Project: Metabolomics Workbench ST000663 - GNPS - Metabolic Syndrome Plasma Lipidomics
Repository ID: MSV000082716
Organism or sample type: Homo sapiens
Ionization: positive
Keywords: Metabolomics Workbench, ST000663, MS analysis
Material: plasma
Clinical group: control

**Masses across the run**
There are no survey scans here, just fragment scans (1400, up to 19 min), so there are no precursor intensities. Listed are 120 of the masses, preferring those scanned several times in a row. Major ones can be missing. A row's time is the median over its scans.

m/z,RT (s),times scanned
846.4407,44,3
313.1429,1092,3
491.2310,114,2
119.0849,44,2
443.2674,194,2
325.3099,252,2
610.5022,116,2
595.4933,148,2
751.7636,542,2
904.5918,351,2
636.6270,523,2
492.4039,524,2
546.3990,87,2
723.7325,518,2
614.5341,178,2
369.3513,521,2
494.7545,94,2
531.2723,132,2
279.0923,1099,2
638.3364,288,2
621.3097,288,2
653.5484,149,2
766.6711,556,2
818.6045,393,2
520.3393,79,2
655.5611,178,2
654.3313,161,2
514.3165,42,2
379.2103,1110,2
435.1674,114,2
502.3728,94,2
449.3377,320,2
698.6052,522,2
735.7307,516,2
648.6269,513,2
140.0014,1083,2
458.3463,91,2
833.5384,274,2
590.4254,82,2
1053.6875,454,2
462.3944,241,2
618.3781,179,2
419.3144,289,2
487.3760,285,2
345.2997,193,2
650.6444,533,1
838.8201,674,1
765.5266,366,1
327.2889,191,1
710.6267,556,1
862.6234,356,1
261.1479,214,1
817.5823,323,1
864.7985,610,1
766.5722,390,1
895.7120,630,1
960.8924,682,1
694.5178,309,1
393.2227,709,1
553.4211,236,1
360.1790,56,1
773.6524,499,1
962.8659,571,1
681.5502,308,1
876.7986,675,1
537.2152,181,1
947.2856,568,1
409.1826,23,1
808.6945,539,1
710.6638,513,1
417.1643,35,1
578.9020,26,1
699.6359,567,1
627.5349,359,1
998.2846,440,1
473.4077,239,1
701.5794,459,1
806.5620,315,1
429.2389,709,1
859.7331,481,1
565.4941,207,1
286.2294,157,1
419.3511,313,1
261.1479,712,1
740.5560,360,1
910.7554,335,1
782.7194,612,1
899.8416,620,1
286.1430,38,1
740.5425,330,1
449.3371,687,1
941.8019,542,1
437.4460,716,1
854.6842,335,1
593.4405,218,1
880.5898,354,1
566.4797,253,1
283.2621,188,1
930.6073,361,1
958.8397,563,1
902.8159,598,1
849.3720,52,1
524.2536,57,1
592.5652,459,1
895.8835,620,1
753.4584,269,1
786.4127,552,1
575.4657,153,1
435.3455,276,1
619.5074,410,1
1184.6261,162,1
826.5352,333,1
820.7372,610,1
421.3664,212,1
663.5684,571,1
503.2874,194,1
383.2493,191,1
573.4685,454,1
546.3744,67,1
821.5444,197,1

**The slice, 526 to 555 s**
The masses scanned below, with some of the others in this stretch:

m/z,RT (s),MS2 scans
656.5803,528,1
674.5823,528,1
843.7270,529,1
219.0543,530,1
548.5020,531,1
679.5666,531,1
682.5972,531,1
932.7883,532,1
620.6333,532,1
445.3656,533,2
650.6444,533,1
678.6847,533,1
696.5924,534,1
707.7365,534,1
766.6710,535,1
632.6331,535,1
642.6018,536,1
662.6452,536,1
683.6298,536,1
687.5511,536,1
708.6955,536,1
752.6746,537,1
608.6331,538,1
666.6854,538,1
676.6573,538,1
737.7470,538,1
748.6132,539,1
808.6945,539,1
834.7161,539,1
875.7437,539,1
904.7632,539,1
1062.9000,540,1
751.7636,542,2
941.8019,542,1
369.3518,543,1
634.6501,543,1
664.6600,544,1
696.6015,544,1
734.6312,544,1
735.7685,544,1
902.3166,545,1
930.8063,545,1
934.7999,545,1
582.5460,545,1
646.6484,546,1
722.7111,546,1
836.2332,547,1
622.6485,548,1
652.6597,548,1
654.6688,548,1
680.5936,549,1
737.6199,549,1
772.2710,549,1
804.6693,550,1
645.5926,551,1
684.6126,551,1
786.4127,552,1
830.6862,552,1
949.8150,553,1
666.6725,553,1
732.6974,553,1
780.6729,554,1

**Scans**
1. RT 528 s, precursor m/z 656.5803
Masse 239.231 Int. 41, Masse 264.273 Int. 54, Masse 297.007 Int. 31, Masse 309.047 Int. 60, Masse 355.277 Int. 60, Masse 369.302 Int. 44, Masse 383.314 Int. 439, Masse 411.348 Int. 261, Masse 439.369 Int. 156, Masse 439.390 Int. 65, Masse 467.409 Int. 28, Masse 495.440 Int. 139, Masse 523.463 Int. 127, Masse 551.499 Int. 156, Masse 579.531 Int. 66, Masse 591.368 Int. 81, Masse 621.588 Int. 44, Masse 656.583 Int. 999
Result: Composition C39H78NO6+; not identified further. This scan alone may not settle the call.

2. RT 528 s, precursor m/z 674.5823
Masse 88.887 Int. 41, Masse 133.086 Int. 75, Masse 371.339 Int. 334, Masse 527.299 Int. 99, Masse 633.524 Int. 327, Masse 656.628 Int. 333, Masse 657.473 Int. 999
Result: Tentative composition C41H81KNO3+. Another ion of the same compound would help confirm this.

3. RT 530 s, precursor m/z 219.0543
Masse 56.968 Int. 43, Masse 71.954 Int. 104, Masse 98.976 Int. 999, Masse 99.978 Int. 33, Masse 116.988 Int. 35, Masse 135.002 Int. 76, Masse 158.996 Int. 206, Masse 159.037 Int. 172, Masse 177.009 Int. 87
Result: Reads as metal adduct ion. Estimated probability 0.60.

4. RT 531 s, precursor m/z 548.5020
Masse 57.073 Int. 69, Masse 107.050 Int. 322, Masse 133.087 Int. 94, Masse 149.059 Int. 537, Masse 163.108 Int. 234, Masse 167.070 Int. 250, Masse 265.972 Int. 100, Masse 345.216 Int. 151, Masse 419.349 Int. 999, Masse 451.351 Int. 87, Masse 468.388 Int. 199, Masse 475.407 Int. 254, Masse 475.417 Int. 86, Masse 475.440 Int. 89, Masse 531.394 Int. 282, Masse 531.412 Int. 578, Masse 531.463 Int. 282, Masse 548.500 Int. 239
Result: Composition C35H66NO3+; not identified further. This scan alone may not settle the call.

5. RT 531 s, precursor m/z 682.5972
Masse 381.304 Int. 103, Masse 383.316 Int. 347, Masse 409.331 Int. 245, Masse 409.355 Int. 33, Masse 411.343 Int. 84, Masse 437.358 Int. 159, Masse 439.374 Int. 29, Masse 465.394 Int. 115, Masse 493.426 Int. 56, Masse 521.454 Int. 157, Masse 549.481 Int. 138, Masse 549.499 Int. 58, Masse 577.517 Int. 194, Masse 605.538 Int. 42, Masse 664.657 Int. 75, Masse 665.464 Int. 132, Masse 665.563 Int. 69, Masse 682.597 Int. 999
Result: Composition C41H80NO6+; not identified further. Estimated probability 0.97. Class: Glycerolipids. This scan alone may not settle the call.
Assigned peaks: m/z 383.316 C23H43O4+; m/z 409.331 C25H45O4+; m/z 465.394 C29H53O4+; m/z 493.426 C31H57O4+; m/z 577.517 C37H69O4+; m/z 605.538 C38H71NO4+•; m/z 682.597 C41H80NO6+ (precursor)

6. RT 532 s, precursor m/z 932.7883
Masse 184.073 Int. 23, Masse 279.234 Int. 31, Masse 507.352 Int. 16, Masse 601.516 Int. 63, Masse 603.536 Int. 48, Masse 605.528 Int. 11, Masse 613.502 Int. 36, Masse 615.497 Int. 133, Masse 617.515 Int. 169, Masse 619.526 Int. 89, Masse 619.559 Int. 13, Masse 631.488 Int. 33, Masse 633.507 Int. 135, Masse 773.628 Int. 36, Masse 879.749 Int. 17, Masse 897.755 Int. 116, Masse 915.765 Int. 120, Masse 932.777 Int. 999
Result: Tentative composition C57H106NO8+.
Assigned peaks: m/z 279.234 C18H31O2+; m/z 603.536 C39H71O4+; m/z 615.497 C39H67O5+; m/z 617.515 C39H69O5+; m/z 633.507 C39H69O6+; m/z 773.628 C48H85O7+; m/z 879.749 C57H99O6+; m/z 897.755 C57H101O7+; m/z 915.765 C57H103O8+

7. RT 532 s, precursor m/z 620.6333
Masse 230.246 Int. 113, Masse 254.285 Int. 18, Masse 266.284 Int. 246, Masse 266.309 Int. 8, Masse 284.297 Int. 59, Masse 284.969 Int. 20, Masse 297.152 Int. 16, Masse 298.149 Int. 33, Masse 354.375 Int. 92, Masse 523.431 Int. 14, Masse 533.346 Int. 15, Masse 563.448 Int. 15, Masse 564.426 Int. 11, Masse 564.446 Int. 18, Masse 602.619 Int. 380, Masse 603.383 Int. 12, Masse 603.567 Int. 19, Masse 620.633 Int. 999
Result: Composition C41H82NO2+; not identified further. This scan alone may not settle the call.

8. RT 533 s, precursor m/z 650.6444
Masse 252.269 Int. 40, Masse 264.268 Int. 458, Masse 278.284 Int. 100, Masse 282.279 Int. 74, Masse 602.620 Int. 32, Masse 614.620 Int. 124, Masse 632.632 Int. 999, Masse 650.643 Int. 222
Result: Level 3: Cer 18:1;O2/24:0 | C42H83NO3 | [M+H]+. Double-bond positions are not determined.
Assigned peaks: m/z 264.268 C18H34N+; m/z 278.284 C19H36N+; m/z 282.279 C18H36NO+; m/z 632.632 C42H82NO2+; m/z 650.643 C42H84NO3+ (precursor)

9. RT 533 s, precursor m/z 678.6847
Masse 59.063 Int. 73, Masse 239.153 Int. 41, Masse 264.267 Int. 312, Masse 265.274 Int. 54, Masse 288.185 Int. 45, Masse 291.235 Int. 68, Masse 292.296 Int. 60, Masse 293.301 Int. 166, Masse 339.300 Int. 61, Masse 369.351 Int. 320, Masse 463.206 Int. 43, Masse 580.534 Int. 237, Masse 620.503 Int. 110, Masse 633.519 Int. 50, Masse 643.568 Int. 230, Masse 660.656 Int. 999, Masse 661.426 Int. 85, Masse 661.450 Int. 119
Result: Reads as inorganic or metal-containing ion. This scan alone may not settle the call. Estimated probability 0.78.

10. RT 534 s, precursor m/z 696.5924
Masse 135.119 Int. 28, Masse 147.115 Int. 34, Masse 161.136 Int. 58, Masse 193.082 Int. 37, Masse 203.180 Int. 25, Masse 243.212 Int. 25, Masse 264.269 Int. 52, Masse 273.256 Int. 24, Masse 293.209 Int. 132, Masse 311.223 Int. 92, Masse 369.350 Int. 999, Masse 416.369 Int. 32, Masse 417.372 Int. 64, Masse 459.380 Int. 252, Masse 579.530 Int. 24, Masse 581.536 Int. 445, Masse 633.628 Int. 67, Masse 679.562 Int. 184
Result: Composition C45H78NO4+; not identified further. This scan alone may not settle the call.

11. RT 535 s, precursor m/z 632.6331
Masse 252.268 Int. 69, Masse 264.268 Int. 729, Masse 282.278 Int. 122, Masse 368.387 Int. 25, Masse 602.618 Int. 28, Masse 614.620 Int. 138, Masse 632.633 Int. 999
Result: Appears at about the same time as scan 8, and together they fit one molecule, C42H83NO3, as [M+H]+ there and [M+H-H2O]+ here. So this ion is probably C42H82NO2+.
Assigned peaks: m/z 252.268 C17H34N+; m/z 264.268 C18H34N+; m/z 632.633 C42H82NO2+ (precursor)

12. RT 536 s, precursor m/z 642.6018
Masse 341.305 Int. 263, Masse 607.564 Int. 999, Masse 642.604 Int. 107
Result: Tentative composition C39H80NO5+.
Assigned peaks: m/z 341.305 C21H41O3+; m/z 607.564 C39H75O4+; m/z 642.604 C39H80NO5+ (precursor)

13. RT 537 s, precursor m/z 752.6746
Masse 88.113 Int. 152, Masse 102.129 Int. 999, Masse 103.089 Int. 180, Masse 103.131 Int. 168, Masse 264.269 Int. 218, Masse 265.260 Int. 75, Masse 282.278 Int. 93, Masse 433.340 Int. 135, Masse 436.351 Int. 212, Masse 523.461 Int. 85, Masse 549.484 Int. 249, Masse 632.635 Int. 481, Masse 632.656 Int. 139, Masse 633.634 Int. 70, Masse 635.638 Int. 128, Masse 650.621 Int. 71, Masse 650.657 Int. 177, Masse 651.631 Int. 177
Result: Tentative composition C46H90NO6+. This scan alone may not settle the call.

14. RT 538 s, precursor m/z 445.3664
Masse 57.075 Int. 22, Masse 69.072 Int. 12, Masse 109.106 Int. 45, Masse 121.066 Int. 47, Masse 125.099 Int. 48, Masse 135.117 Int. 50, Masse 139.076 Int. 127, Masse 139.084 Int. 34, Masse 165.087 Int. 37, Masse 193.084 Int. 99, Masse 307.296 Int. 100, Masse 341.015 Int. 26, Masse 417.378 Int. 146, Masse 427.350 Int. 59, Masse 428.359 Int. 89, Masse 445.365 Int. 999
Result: Small ions: 135.117 C10H15+, 121.066 C8H9O+.

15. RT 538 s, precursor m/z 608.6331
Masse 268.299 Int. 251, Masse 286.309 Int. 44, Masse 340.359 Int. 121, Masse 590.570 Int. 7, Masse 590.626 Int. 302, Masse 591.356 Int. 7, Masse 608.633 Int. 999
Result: Likely formula C40H81NO2 ([M+H]+, ion C40H82NO2+). Estimated probability 1.00. Class: Fatty Acyls.
Assigned peaks: m/z 268.299 C18H38N+; m/z 340.359 C22H46NO+; m/z 590.626 C40H80NO+; m/z 608.633 C40H82NO2+ (precursor)

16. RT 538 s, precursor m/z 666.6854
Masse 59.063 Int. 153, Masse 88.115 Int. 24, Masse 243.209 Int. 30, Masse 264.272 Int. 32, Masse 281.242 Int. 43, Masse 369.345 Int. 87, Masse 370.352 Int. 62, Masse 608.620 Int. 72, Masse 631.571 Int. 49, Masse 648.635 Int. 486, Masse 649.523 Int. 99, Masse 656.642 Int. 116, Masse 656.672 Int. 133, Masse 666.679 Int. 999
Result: Reads as inorganic or metal-containing ion. Estimated probability 0.80.

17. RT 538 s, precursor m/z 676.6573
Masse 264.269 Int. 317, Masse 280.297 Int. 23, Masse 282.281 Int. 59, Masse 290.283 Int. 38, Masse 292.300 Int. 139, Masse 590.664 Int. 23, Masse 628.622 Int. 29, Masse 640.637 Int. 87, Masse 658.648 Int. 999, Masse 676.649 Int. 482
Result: [M+H]+ of Cer 44:2;O2, C44H85NO3 (rule-based lipid annotation). Sum composition; the individual chains are not resolved.
Assigned peaks: m/z 264.269 C18H34N+; m/z 282.281 C18H36NO+; m/z 292.300 C20H38N+; m/z 640.637 C44H82NO+; m/z 658.648 C44H84NO2+

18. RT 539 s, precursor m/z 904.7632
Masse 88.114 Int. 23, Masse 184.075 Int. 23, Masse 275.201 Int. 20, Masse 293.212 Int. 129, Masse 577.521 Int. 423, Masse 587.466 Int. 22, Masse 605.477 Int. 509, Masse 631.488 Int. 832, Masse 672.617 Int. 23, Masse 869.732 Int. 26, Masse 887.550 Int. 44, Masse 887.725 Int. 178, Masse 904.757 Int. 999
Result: Composition C55H102NO8+; not identified further. Estimated probability 0.99. Class: Glycerolipids.
Assigned peaks: m/z 293.212 C18H29O3+; m/z 577.521 C37H69O4+; m/z 605.477 C37H65O6+; m/z 904.757 C55H102NO8+ (precursor)

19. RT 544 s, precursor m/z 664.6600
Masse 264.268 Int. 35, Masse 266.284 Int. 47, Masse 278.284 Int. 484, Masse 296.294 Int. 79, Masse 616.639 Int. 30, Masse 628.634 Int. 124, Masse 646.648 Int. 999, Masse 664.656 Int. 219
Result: Composition C43H86NO3+; not identified further. Estimated probability 1.00. Class: Sphingolipids.
Assigned peaks: m/z 266.284 C18H36N+; m/z 278.284 C19H36N+; m/z 296.294 C19H38NO+; m/z 646.648 C43H84NO2+; m/z 664.656 C43H86NO3+ (precursor)

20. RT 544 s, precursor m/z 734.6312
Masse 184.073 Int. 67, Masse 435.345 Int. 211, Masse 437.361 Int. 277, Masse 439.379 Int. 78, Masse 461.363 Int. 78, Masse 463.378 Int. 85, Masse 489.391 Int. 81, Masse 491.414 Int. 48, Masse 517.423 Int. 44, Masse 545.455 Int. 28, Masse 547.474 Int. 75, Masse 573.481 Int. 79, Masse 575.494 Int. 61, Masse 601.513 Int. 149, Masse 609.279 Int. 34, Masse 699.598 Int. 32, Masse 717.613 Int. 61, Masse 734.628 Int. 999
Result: Tentative composition C45H84NO6+. This scan alone may not settle the call.

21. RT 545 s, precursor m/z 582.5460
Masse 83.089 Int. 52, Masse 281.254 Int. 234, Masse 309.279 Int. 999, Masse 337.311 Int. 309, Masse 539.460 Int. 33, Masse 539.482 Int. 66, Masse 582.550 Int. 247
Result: Likely formula C36H68O4 ([M+NH4]+, ion C36H72NO4+). Estimated probability 0.98.
Assigned peaks: m/z 309.279 C20H37O2+; m/z 337.311 C22H41O2+; m/z 582.550 C36H72NO4+ (precursor)

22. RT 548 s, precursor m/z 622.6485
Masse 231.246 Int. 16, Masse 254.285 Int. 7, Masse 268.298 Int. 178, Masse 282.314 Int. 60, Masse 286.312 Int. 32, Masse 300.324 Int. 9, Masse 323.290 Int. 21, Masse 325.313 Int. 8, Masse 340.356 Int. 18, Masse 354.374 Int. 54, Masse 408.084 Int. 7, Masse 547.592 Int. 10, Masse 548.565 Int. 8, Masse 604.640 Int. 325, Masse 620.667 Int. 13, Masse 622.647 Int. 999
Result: Tentative composition C41H84NO2+. This scan alone may not settle the call. Estimated probability 0.81.
Assigned peaks: m/z 286.312 C18H40NO+; m/z 340.356 C22H46NO+; m/z 354.374 C23H48NO+; m/z 604.640 C41H82NO+; m/z 622.647 C41H84NO2+ (precursor)

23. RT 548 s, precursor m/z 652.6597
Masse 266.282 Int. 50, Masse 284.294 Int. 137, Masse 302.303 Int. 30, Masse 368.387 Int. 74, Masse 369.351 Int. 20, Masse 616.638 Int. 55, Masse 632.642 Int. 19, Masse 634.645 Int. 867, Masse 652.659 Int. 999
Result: Composition C42H86NO3+; not identified further. This scan alone may not settle the call.

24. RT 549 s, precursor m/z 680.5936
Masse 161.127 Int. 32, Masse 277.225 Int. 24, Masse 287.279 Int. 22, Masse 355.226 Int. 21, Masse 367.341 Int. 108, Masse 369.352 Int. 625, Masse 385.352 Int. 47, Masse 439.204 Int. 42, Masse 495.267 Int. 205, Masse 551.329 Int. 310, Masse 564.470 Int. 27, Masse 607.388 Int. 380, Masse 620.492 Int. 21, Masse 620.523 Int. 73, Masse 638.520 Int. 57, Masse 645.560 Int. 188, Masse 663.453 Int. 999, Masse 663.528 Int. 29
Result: Composition C45H78NO3+; not identified further. This scan alone may not settle the call. Much of the strong signal is not assigned to this ion.

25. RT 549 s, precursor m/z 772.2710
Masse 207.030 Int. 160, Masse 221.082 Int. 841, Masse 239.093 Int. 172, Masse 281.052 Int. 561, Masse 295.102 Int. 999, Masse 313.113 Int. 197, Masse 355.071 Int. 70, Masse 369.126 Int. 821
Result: Reads as siloxane background ion. Estimated probability 0.95.

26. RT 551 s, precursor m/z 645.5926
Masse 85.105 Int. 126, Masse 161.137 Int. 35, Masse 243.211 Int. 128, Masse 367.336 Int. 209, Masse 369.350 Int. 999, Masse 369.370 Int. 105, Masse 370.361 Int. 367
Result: Tentative composition C39H82O4P+. This scan alone may not settle the call.

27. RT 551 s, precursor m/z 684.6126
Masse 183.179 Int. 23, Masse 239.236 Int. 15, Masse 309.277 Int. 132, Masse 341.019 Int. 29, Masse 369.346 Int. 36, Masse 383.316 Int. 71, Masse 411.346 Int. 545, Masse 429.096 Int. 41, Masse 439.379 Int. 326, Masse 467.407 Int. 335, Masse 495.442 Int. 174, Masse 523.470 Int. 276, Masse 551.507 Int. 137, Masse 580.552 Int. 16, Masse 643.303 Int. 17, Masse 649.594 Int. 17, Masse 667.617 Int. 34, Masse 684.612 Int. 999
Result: Composition C41H82NO6+; not identified further. Estimated probability 0.97. Class: Glycerolipids. This scan alone may not settle the call.
Assigned peaks: m/z 383.316 C23H43O4+; m/z 411.346 C25H47O4+; m/z 439.379 C27H51O4+; m/z 495.442 C31H59O4+; m/z 684.612 C41H82NO6+ (precursor)

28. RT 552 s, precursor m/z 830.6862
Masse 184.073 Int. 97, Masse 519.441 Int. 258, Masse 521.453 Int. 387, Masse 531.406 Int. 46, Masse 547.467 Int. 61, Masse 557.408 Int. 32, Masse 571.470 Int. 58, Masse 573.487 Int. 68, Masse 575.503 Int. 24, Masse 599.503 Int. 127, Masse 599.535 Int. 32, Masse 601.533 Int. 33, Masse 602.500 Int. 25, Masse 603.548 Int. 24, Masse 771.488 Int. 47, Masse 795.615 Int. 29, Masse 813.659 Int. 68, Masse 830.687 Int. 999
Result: Tentative composition C51H92NO7+. This scan alone may not settle the call. Estimated probability 0.73.
Assigned peaks: m/z 519.441 C33H59O4+; m/z 531.406 C33H55O5+; m/z 573.487 C37H65O4+; m/z 575.503 C37H67O4+; m/z 599.503 C39H67O4+; m/z 602.500 C34H68NO7+; m/z 813.659 C51H89O7+; m/z 830.687 C51H92NO7+ (precursor)

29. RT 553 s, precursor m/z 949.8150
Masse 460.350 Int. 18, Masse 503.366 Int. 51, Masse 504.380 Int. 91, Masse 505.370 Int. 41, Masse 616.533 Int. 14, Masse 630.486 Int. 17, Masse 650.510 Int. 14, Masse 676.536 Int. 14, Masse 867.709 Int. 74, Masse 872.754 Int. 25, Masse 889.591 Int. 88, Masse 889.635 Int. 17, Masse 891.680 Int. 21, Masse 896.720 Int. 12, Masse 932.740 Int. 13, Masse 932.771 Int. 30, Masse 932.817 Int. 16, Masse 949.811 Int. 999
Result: Unknown.

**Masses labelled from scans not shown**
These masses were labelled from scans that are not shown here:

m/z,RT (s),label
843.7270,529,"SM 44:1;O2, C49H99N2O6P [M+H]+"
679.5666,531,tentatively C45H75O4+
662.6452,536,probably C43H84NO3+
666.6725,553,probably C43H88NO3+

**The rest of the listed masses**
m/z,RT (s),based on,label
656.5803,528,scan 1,probably C39H78NO6+
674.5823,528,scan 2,tentatively C41H81KNO3+
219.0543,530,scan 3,probably a metal adduct ion
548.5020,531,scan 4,probably C35H66NO3+
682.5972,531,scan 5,probably C41H80NO6+
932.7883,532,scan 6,tentatively C57H106NO8+
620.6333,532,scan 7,probably C41H82NO2+
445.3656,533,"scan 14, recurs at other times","not assigned (perhaps background, or a peak's tail)"
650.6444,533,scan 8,"Cer 18:1;O2/24:0, C42H83NO3 [M+H]+"
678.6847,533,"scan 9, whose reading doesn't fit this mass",not assigned
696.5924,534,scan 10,probably C45H78NO4+
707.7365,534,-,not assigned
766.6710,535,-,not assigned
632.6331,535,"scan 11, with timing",probably [M+H-H2O]+ of the molecule that gives 650.6444 (Cer 18:1;O2/24:0)
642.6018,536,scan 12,tentatively C39H80NO5+
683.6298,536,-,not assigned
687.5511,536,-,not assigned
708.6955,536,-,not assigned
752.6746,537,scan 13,tentatively C46H90NO6+
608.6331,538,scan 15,probably C40H81NO2 [M+H]+
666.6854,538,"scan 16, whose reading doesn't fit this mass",not assigned
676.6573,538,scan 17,"Cer 44:2;O2, C44H85NO3 [M+H]+"
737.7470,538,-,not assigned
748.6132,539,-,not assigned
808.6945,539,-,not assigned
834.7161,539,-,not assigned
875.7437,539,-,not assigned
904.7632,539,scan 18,C55H102NO8+
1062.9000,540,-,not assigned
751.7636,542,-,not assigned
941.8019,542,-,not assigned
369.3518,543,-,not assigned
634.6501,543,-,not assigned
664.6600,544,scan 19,C43H86NO3+
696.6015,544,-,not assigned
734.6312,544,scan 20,tentatively C45H84NO6+
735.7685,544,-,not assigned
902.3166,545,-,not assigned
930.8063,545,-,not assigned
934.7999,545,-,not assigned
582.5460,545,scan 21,probably C36H68O4 [M+NH4]+
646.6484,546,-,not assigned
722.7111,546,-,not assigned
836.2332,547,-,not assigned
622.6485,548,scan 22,tentatively C41H84NO2+
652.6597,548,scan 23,probably C42H86NO3+
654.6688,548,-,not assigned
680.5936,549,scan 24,probably C45H78NO3+ (the spectrum may be mixed)
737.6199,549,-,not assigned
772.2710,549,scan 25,probably a siloxane background ion
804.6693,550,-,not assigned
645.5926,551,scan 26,tentatively C39H82O4P+
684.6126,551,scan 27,probably C41H82NO6+
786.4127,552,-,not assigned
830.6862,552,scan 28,tentatively C51H92NO7+
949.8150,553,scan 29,not assigned
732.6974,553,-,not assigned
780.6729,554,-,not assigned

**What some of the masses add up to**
- At 533 s, 2 masses probably come from one molecule, Cer 18:1;O2/24:0 (C42H83NO3): 650.6444 [M+H]+ and 632.6331 [M+H-H2O]+.